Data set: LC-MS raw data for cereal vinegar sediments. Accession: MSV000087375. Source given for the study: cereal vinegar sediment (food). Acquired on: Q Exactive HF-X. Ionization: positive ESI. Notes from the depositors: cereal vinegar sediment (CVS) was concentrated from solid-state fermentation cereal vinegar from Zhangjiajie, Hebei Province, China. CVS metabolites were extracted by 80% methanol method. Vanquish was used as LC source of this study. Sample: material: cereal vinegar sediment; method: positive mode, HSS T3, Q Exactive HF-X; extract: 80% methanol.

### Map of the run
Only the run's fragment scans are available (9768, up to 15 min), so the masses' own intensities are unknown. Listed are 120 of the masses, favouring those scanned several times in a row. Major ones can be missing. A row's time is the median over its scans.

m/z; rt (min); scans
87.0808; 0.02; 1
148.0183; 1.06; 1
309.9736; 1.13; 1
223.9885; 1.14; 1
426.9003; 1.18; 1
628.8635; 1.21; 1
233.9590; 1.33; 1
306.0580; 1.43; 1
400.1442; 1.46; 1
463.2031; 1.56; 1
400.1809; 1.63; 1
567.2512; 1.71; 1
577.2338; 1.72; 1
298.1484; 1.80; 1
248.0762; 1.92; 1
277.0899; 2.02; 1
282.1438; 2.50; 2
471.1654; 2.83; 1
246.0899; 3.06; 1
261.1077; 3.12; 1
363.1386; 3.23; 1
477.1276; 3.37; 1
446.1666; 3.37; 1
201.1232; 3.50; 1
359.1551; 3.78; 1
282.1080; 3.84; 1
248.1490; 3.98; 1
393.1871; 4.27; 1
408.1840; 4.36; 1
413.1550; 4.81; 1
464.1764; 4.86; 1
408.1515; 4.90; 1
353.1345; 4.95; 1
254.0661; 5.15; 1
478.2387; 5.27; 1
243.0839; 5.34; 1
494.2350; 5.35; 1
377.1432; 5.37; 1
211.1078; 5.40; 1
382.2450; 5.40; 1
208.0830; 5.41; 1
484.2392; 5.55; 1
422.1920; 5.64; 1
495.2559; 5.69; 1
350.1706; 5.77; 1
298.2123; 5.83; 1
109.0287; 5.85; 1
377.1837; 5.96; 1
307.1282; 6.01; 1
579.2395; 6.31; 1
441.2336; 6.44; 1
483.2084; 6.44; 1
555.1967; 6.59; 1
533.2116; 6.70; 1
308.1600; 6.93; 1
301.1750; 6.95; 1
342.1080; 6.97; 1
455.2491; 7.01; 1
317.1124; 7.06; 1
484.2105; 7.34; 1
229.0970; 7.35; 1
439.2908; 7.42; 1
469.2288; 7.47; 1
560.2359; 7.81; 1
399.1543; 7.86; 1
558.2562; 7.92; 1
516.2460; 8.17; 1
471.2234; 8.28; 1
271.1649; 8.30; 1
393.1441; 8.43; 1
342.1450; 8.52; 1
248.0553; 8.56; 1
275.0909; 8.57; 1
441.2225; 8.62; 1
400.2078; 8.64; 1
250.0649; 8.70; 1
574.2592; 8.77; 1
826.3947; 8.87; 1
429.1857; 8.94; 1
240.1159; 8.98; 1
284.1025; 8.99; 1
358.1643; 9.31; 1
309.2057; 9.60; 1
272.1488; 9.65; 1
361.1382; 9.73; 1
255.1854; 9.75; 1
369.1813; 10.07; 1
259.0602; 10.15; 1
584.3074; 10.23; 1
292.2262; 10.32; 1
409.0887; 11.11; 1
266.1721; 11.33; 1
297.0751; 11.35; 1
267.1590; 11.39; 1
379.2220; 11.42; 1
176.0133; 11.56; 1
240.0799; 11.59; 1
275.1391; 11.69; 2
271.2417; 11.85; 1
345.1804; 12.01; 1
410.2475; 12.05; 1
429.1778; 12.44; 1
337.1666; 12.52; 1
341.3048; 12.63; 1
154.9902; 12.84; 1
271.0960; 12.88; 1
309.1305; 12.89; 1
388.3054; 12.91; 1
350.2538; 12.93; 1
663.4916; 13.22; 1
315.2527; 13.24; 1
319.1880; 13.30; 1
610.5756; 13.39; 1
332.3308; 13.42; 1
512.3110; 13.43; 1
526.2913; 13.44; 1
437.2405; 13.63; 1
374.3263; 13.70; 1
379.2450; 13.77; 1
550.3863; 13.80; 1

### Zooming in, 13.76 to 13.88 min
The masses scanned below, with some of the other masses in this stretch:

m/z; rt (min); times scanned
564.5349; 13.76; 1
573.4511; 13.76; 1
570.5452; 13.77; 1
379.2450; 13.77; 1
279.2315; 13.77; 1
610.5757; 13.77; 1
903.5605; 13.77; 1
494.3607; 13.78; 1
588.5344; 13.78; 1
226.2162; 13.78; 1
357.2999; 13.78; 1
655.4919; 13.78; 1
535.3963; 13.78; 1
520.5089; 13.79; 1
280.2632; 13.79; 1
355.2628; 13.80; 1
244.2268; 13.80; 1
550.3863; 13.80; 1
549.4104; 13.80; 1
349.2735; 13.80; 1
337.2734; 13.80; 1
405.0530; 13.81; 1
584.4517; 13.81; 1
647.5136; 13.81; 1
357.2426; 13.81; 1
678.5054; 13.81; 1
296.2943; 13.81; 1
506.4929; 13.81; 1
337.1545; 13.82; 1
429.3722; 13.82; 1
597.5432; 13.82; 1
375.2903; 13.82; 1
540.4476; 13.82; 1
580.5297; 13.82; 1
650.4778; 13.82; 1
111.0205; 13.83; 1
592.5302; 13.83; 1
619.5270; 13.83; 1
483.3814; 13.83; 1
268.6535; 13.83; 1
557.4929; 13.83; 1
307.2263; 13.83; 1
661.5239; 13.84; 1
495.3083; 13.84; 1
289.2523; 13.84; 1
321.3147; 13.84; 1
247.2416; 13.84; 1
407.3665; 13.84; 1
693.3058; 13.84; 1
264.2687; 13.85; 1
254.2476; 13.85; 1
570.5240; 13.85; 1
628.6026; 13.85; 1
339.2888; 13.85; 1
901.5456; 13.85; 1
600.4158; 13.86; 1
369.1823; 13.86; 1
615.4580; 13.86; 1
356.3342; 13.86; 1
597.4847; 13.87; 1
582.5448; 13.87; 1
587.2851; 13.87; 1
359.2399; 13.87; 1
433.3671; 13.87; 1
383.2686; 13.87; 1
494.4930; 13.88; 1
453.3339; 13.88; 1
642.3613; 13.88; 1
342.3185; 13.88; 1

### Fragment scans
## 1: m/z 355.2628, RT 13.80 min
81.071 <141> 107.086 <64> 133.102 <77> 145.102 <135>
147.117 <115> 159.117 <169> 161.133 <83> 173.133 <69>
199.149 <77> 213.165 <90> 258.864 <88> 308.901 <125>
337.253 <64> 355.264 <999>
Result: Composition C24H35O2+; not identified further.
Annotated peaks:
  m/z 355.264 precursor
  m/z 337.253 C24H33O+ loss of H2O
  m/z 213.165 C16H21+ loss of C8H14O2
  m/z 199.149 C15H19+ loss of C9H16O2
  m/z 173.133 C13H17+ loss of C11H18O2
  m/z 161.133 C12H17+ loss of C12H18O2
  m/z 159.117 C12H15+ loss of C12H20O2
  m/z 147.117 C11H15+
  m/z 145.102 C11H13+
  m/z 133.102 C10H13+
  m/z 107.086 C8H11+
  m/z 81.071 C6H9+

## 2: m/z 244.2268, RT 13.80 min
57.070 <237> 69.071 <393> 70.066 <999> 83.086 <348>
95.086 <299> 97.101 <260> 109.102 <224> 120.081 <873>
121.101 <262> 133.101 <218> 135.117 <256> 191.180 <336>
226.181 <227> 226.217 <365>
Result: Composition C14H30NO2+; not identified further.
Annotated peaks:
  m/z 226.217 C14H28NO+ loss of H2O
  m/z 191.180 C14H23+ loss of 2 H2O + NH3
  m/z 133.101 C10H13+
  m/z 121.101 C9H13+
  m/z 109.102 C8H13+
  m/z 97.101 C7H13+ loss of C7H17NO2
  m/z 95.086 C7H11+
  m/z 83.086 C6H11+ loss of C8H19NO2
  m/z 69.071 C5H9+ loss of C9H21NO2
  m/z 57.070 C4H9+ loss of C10H21NO2

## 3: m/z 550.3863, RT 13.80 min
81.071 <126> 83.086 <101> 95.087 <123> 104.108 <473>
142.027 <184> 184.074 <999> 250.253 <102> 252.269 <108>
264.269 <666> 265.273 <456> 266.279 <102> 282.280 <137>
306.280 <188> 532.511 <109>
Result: Fragments are those of a lysophosphatidylcholine. Mass fits LPC 20:1, C28H56NO7P, as [M+H]+.
Annotated peaks:
  m/z 306.280 C20H36NO+
  m/z 282.280 C18H36NO+
  m/z 264.269 C18H34N+
  m/z 252.269 C17H34N+
  m/z 184.074 C5H15NO4P+
  m/z 142.027 C2H9NO4P+
  m/z 104.108 C5H14NO+
  m/z 95.087 C7H11+
  m/z 83.086 C6H11+
  m/z 81.071 C6H9+

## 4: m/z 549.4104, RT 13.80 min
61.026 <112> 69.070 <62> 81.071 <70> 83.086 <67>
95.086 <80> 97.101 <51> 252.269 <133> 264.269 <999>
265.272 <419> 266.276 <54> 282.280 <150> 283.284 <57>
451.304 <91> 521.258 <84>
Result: Lipid HexCer 22:1;O2 (C28H53NO8, [M+NH4]+); chains and positions are not fixed.
Annotated peaks:
  m/z 451.304 C21H43N2O8+ loss of C7H14
  m/z 282.280 C18H36NO+
  m/z 264.269 C18H34N+
  m/z 97.101 C7H13+
  m/z 95.086 C7H11+
  m/z 83.086 C6H11+
  m/z 81.071 C6H9+
  m/z 69.070 C5H9+

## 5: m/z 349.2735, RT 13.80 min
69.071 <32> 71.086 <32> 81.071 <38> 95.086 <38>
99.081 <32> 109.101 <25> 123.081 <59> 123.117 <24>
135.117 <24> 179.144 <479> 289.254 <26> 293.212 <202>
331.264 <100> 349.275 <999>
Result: Tentatively 12,15-Epoxy-13,14-dimethyleicosa-10,12,14-trienoic acid, CCCCCc1oc(C=CCCCCCCCCC(=O)O)c(C)c1C or a related isomer (C22H36O3, [M+H]+).
Annotated peaks:
  m/z 349.275 precursor
  m/z 331.264 C22H35O2+ loss of H2O
  m/z 293.212 C18H29O3+ loss of C4H8
  m/z 289.254 C20H33O+ loss of C2H4O2
  m/z 179.144 C12H19O+ loss of C10H18O2
  m/z 135.117 C10H15+
  m/z 123.117 C9H15+
  m/z 123.081 C8H11O+
  m/z 109.101 C8H13+
  m/z 99.081 C6H11O+
  m/z 95.086 C7H11+
  m/z 81.071 C6H9+
  m/z 71.086 C5H11+
  m/z 69.071 C5H9+

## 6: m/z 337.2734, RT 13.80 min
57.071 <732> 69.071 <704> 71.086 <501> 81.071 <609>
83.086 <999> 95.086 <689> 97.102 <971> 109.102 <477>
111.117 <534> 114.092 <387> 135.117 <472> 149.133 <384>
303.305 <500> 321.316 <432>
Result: Composition C21H37O3+; not identified further. Possibly formed in the source.
Annotated peaks:
  m/z 149.133 C11H17+ loss of C10H20O3
  m/z 135.117 C10H15+
  m/z 111.117 C8H15+
  m/z 109.102 C8H13+
  m/z 97.102 C7H13+
  m/z 95.086 C7H11+
  m/z 83.086 C6H11+
  m/z 81.071 C6H9+
  m/z 71.086 C5H11+
  m/z 69.071 C5H9+
  m/z 57.071 C4H9+

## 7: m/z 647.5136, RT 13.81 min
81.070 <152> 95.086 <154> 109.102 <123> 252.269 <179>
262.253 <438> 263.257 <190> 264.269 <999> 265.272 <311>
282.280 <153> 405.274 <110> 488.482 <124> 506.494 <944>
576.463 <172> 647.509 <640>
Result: Small ions: 109.102 C8H13+, 95.086 C7H11+, 81.070 C6H9+.

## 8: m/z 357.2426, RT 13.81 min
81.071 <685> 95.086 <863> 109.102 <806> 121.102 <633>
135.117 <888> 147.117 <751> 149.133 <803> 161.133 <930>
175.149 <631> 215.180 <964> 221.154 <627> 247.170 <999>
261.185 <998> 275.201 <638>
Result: Best ion formula, uncertain: C23H33O3+.
Annotated peaks:
  m/z 275.201 C18H27O2+ loss of C5H6O
  m/z 261.185 C17H25O2+ loss of C6H8O
  m/z 247.170 C16H23O2+ loss of C7H10O
  m/z 221.154 C14H21O2+ loss of C9H12O
  m/z 215.180 C16H23+ loss of C7H10O3
  m/z 175.149 C13H19+ loss of C10H14O3
  m/z 161.133 C12H17+ loss of C11H16O3
  m/z 149.133 C11H17+
  m/z 147.117 C11H15+
  m/z 135.117 C10H15+
  m/z 121.102 C9H13+
  m/z 109.102 C8H13+
  m/z 95.086 C7H11+
  m/z 81.071 C6H9+

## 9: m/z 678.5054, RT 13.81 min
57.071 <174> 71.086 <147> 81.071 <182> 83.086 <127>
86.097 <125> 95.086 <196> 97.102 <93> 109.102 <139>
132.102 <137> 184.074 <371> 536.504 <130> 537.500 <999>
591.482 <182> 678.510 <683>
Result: Small ions: 132.102 C6H14NO2+, 109.102 C8H13+, 97.102 C7H13+, 95.086 C7H11+, 86.097 C5H12N+, 83.086 C6H11+, 81.071 C6H9+, 71.086 C5H11+, 57.071 C4H9+.

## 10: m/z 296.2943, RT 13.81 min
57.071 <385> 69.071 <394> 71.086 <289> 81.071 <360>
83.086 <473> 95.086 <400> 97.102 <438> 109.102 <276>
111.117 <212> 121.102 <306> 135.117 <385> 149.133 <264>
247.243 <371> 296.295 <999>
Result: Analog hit: FA 18:1 amide | [M+H]+ | delta +14.0157 | +CH2. So [M+H]+ of C19H37NO. Likely change: one more CH2 (methylated form or homolog). The formula is firmer than the structure.
Annotated peaks:
  m/z 296.295 precursor
  m/z 247.243 C18H31+
  m/z 149.133 C11H17+
  m/z 135.117 C10H15+
  m/z 121.102 C9H13+
  m/z 111.117 C8H15+ loss of C11H23NO
  m/z 109.102 C8H13+ loss of C11H25NO
  m/z 97.102 C7H13+ loss of C12H25NO
  m/z 95.086 C7H11+
  m/z 83.086 C6H11+
  m/z 81.071 C6H9+
  m/z 71.086 C5H11+
  m/z 69.071 C5H9+
  m/z 57.071 C4H9+

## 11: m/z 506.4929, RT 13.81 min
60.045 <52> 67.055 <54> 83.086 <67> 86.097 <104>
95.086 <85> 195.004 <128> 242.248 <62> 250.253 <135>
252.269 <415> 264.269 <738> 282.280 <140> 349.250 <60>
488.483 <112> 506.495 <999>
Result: Composition C33H64NO2+; not identified further. Class: Sphingolipids.
Annotated peaks:
  m/z 506.495 precursor
  m/z 282.280 C18H36NO+
  m/z 264.269 C18H34N+
  m/z 252.269 C17H34N+
  m/z 250.253 C17H32N+
  m/z 95.086 C7H11+
  m/z 86.097 C5H12N+
  m/z 83.086 C6H11+
  m/z 67.055 C5H7+
  m/z 60.045 C2H6NO+

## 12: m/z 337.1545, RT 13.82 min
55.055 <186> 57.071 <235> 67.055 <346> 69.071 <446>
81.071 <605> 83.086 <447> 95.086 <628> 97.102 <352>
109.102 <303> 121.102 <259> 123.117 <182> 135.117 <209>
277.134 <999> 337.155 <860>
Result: Mass differences fit C2H4O2 to 277.134. Candidate ion formulas, none certain: C20H21N2O3+ 0.69. The first would be C20H20N2O3 as [M+H]+. If C20H21N2O3+: fragments: 277.134 C18H17N2O+, 135.117 C10H15+, 123.117 C9H15+, 121.102 C9H13+, 109.102 C8H13+, 97.102 C7H13+, 95.086 C7H11+, 83.086 C6H11+, 81.071 C6H9+, 69.071 C5H9+, 67.055 C5H7+, 57.071 C4H9+, 55.055 C4H7+.

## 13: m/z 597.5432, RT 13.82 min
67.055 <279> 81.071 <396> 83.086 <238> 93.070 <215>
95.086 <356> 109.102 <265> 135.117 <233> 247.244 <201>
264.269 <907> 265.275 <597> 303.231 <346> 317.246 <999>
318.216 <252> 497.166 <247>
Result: Small ions: 135.117 C10H15+, 109.102 C8H13+, 95.086 C7H11+, 93.070 C7H9+, 83.086 C6H11+, 81.071 C6H9+, 67.055 C5H7+.

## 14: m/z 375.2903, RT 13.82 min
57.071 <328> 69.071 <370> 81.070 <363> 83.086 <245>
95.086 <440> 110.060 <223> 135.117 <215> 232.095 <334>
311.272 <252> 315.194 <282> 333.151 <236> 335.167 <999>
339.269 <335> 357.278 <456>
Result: Composition C24H39O3+; not identified further. A better scan would help confirm this.

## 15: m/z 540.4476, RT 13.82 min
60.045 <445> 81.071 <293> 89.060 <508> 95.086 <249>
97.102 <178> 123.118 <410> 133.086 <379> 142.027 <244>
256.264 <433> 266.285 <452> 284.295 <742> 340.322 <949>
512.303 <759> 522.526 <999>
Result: Small ions: 133.086 C6H13O3+, 123.118 C9H15+, 97.102 C7H13+, 95.086 C7H11+, 89.060 C4H9O2+, 81.071 C6H9+. Often a marker: 133.086 (polyethylene glycol unit), 89.060 (polyethylene glycol unit); isomers are possible.

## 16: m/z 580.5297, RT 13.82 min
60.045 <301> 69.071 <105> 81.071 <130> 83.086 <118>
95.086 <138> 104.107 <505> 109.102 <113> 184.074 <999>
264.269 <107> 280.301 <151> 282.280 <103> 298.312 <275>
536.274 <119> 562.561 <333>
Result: Small ions: 109.102 C8H13+, 104.107 C5H14NO+, 95.086 C7H11+, 83.086 C6H11+, 69.071 C5H9+. Often a marker: 104.107 (choline); isomers are possible.

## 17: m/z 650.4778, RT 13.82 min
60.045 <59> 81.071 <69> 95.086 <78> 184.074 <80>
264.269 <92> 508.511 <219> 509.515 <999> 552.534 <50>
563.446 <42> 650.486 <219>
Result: Best ion formula, uncertain: C34H69NO8P+. A better scan would help confirm this.

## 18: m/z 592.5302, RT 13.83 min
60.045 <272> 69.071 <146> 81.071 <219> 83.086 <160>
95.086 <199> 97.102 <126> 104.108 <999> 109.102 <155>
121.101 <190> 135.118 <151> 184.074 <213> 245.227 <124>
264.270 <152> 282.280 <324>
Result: Best ion formula, uncertain: C37H70NO4+. This ion alone may not settle the call.
Annotated peaks:
  m/z 282.280 C18H36NO+
  m/z 264.270 C18H34N+
  m/z 245.227 C18H29+
  m/z 135.118 C10H15+
  m/z 121.101 C9H13+
  m/z 109.102 C8H13+
  m/z 97.102 C7H13+
  m/z 95.086 C7H11+
  m/z 83.086 C6H11+
  m/z 81.071 C6H9+
  m/z 69.071 C5H9+

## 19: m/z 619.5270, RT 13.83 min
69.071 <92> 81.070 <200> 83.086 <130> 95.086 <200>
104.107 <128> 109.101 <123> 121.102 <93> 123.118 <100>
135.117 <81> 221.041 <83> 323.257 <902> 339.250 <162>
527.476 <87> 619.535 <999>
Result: Small ions: 135.117 C10H15+, 123.118 C9H15+, 121.102 C9H13+, 109.101 C8H13+, 104.107 C5H14NO+, 95.086 C7H11+, 83.086 C6H11+, 81.070 C6H9+, 69.071 C5H9+.

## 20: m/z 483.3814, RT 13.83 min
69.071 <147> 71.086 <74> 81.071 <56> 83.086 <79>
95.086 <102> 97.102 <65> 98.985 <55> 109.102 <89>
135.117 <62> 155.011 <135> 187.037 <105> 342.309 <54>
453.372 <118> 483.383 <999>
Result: Best ion formula, uncertain: C30H52NaO3+. This spectrum alone may not be enough to confirm it.
Annotated peaks:
  m/z 483.383 precursor
  m/z 453.372 C29H50NaO2+ loss of CH2O
  m/z 187.037 C9H8NaO3+
  m/z 135.117 C10H15+
  m/z 109.102 C8H13+
  m/z 97.102 C7H13+
  m/z 95.086 C7H11+
  m/z 83.086 C6H11+
  m/z 81.071 C6H9+
  m/z 71.086 C5H11+
  m/z 69.071 C5H9+

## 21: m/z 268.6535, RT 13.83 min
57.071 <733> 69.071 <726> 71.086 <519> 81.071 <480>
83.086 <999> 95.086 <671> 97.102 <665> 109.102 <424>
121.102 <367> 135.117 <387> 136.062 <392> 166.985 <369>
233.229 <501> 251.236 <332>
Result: Not annotated.

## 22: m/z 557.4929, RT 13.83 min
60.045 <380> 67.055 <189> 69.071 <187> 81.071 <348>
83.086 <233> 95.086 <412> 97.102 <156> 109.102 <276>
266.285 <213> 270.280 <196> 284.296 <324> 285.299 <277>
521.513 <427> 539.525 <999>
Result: Small ions: 109.102 C8H13+, 97.102 C7H13+, 95.086 C7H11+, 83.086 C6H11+, 81.071 C6H9+, 69.071 C5H9+.

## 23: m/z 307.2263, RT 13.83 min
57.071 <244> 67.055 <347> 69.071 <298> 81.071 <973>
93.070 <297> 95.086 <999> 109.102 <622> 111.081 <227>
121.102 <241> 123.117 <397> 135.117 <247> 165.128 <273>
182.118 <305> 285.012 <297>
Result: Candidate ion formulas, none certain: C19H31O3+ 0.82. If C19H31O3+: peaks explained: 165.128 C11H17O+, 135.117 C10H15+, 123.117 C9H15+, 121.102 C9H13+, 111.081 C7H11O+, 109.102 C8H13+, 95.086 C7H11+, 93.070 C7H9+, 81.071 C6H9+, 69.071 C5H9+, 67.055 C5H7+, 57.071 C4H9+.

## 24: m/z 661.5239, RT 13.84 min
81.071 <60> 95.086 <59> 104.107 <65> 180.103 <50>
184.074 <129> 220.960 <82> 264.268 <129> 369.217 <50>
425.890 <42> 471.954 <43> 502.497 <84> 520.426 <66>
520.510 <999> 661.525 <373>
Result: Small ions: 104.107 C5H14NO+, 95.086 C7H11+, 81.071 C6H9+.

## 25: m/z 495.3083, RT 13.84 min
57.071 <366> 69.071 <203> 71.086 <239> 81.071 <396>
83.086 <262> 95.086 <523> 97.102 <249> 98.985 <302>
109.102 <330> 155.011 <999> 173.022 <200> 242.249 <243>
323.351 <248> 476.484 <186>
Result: Small ions: 109.102 C8H13+, 97.102 C7H13+, 95.086 C7H11+, 83.086 C6H11+, 81.071 C6H9+, 71.086 C5H11+, 69.071 C5H9+.

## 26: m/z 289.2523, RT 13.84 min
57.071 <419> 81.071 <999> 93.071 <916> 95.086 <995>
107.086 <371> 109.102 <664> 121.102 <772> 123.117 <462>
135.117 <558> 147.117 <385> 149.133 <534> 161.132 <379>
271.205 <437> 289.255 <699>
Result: Composition C20H33O+; not identified further.
Annotated peaks:
  m/z 289.255 precursor
  m/z 161.132 C12H17+ loss of C8H16O
  m/z 149.133 C11H17+ loss of C9H16O
  m/z 147.117 C11H15+ loss of C9H18O
  m/z 135.117 C10H15+ loss of C10H18O
  m/z 123.117 C9H15+ loss of C11H18O
  m/z 121.102 C9H13+ loss of C11H20O
  m/z 109.102 C8H13+ loss of C12H20O
  m/z 107.086 C8H11+ loss of C12H22O
  m/z 95.086 C7H11+ loss of C13H22O
  m/z 93.071 C7H9+ loss of C13H24O
  m/z 81.071 C6H9+
  m/z 57.071 C4H9+

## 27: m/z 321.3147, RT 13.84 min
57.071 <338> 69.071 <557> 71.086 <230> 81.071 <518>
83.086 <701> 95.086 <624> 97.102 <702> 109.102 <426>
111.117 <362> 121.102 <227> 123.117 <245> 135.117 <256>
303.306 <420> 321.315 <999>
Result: Likely formula C22H42O2 ([M+H-H2O]+, ion C22H41O+). Class: Fatty Acyls.
Annotated peaks:
  m/z 321.315 precursor
  m/z 303.306 C22H39+ loss of H2O
  m/z 135.117 C10H15+ loss of C12H26O
  m/z 123.117 C9H15+ loss of C13H26O
  m/z 121.102 C9H13+
  m/z 111.117 C8H15+
  m/z 109.102 C8H13+
  m/z 97.102 C7H13+
  m/z 95.086 C7H11+
  m/z 83.086 C6H11+
  m/z 81.071 C6H9+
  m/z 71.086 C5H11+
  m/z 69.071 C5H9+
  m/z 57.071 C4H9+

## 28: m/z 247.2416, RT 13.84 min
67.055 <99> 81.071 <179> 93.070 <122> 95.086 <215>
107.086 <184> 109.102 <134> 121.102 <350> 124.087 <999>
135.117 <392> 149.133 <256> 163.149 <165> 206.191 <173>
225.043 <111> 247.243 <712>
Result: Composition C18H31+; not identified further.
Ranked candidates:
  octadeca-7,9,12-trien-6-ol, CCCCCC=CCC=CC=CC(O)CCCCC as [M+H-H2O]+, p=0.16
  octadeca-9,12,15-trien-8-ol, CCC=CCC=CCC=CC(O)CCCCCCC as [M+H-H2O]+, p=0.08
  octadeca-3,6,9,12-tetraene, CCC=CCC=CCC=CCC=CCCCCC as [M+H]+, p=0.06
  none of these, p=0.70
Annotated peaks:
  m/z 247.243 precursor
  m/z 163.149 C12H19+ loss of C6H12
  m/z 149.133 C11H17+ loss of C7H14
  m/z 135.117 C10H15+ loss of C8H16
  m/z 121.102 C9H13+ loss of C9H18
  m/z 109.102 C8H13+ loss of C10H18
  m/z 107.086 C8H11+ loss of C10H20
  m/z 95.086 C7H11+ loss of C11H20
  m/z 93.070 C7H9+ loss of C11H22
  m/z 81.071 C6H9+ loss of C12H22
  m/z 67.055 C5H7+ loss of C13H24

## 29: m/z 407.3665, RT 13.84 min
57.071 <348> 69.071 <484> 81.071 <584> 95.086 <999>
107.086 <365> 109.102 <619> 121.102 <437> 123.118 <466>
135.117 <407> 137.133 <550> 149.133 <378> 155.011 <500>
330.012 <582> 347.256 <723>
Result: Composition C30H47+; not identified further.
Annotated peaks:
  m/z 149.133 C11H17+
  m/z 137.133 C10H17+
  m/z 135.117 C10H15+
  m/z 123.118 C9H15+
  m/z 121.102 C9H13+
  m/z 109.102 C8H13+
  m/z 107.086 C8H11+
  m/z 95.086 C7H11+
  m/z 81.071 C6H9+
  m/z 69.071 C5H9+
  m/z 57.071 C4H9+

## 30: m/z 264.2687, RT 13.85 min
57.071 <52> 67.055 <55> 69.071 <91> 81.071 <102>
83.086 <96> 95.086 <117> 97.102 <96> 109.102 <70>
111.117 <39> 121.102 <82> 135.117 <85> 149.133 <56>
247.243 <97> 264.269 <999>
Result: Composition C18H34N+; not identified further.
Annotated peaks:
  m/z 264.269 precursor
  m/z 247.243 C18H31+ loss of NH3
  m/z 149.133 C11H17+ loss of C7H17N
  m/z 135.117 C10H15+ loss of C8H19N
  m/z 121.102 C9H13+ loss of C9H21N
  m/z 111.117 C8H15+ loss of C10H19N
  m/z 109.102 C8H13+ loss of C10H21N
  m/z 97.102 C7H13+ loss of C11H21N
  m/z 95.086 C7H11+ loss of C11H23N
  m/z 83.086 C6H11+ loss of C12H23N
  m/z 81.071 C6H9+ loss of C12H25N
  m/z 69.071 C5H9+ loss of C13H25N
  m/z 67.055 C5H7+ loss of C13H27N
  m/z 57.071 C4H9+

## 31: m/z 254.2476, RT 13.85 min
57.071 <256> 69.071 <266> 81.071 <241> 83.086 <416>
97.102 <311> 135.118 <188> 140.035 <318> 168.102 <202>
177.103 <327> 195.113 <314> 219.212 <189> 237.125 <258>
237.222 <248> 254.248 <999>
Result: Composition C16H32NO+; not identified further.
Annotated peaks:
  m/z 254.248 precursor
  m/z 237.222 C16H29O+ loss of NH3
  m/z 219.212 C16H27+ loss of H2O + NH3
  m/z 135.118 C10H15+
  m/z 97.102 C7H13+ loss of C9H19NO
  m/z 83.086 C6H11+ loss of C10H21NO
  m/z 81.071 C6H9+ loss of C10H23NO
  m/z 69.071 C5H9+ loss of C11H23NO
  m/z 57.071 C4H9+ loss of C12H23NO

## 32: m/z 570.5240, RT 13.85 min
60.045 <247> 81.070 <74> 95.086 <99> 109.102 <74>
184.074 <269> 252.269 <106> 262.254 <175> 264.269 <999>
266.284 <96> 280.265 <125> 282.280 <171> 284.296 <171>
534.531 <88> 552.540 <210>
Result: Probably Cer 38:4;O2, C38H69NO3, as [M+H-H2O]+.
Annotated peaks:
  m/z 284.296 C18H38NO+
  m/z 282.280 C18H36NO+
  m/z 280.265 C18H34NO+
  m/z 264.269 C18H34N+
  m/z 262.254 C18H32N+
  m/z 252.269 C17H34N+
  m/z 109.102 C8H13+
  m/z 95.086 C7H11+
  m/z 81.070 C6H9+
  m/z 60.045 C2H6NO+

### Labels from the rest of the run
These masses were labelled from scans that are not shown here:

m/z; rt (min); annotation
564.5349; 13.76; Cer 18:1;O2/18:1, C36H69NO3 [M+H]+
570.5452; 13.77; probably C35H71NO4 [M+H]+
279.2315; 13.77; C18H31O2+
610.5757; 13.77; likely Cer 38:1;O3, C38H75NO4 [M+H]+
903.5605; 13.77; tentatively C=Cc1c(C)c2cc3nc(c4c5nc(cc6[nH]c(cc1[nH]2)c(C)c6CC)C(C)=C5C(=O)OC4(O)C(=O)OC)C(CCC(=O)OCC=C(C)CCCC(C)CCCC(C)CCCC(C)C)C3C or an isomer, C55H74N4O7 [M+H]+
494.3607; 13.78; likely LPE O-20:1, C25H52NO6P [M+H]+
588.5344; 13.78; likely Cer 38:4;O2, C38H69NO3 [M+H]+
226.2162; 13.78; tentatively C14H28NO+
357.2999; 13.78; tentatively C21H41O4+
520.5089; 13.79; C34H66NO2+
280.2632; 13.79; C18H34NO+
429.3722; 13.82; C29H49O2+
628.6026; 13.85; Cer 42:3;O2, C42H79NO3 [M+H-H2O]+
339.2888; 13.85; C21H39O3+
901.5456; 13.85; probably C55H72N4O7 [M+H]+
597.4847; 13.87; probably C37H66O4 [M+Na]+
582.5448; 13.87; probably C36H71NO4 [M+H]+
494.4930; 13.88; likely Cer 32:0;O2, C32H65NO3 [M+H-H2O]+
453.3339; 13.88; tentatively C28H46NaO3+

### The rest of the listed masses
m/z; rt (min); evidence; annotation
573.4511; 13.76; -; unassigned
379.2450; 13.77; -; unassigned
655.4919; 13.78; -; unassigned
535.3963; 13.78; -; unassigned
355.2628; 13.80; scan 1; C24H35O2+
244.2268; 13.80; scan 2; C14H30NO2+
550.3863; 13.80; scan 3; LPC 20:1, C28H56NO7P [M+H]+
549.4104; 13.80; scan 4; HexCer 22:1;O2, C28H53NO8 [M+NH4]+
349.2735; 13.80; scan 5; tentatively 12,15-Epoxy-13,14-dimethyleicosa-10,12,14-trienoic acid or an isomer, C22H36O3 [M+H]+
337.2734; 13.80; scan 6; C21H37O3+
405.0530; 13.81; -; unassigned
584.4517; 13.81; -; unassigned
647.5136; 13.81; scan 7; unassigned
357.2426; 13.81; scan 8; tentatively C23H33O3+
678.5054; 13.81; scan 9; unassigned
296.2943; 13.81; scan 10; probably C19H37NO [M+H]+
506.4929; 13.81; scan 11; C33H64NO2+
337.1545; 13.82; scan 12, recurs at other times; unassigned (perhaps background, or a peak's tail)
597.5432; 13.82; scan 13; unassigned
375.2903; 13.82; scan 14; probably C24H39O3+
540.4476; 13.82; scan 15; unassigned
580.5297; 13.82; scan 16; unassigned
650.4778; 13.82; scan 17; tentatively C34H69NO8P+
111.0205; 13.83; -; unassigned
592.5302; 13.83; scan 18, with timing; probably [M+NH4]+ of the molecule that gives 597.4847 (C37H66O4)
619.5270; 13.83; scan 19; unassigned
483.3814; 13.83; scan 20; tentatively C30H52NaO3+
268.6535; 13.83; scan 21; unassigned
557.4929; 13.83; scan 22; unassigned
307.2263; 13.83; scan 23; unassigned
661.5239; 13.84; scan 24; unassigned
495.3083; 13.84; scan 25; unassigned
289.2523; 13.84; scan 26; C20H33O+
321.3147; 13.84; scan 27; probably C22H42O2 [M+H-H2O]+
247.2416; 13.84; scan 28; C18H31+
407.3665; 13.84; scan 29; C30H47+
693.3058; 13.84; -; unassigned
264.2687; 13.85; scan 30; C18H34N+
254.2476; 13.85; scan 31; C16H32NO+
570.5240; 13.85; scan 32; likely Cer 38:4;O2, C38H69NO3 [M+H-H2O]+
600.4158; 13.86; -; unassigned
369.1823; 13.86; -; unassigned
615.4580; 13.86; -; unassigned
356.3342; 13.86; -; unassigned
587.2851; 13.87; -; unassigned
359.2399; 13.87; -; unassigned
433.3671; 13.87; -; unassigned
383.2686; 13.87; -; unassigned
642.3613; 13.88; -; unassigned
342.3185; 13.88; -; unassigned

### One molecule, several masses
- At 13.87 min, 2 masses probably come from one molecule, C37H66O4: 597.4847 [M+Na]+ and 592.5302 [M+NH4]+.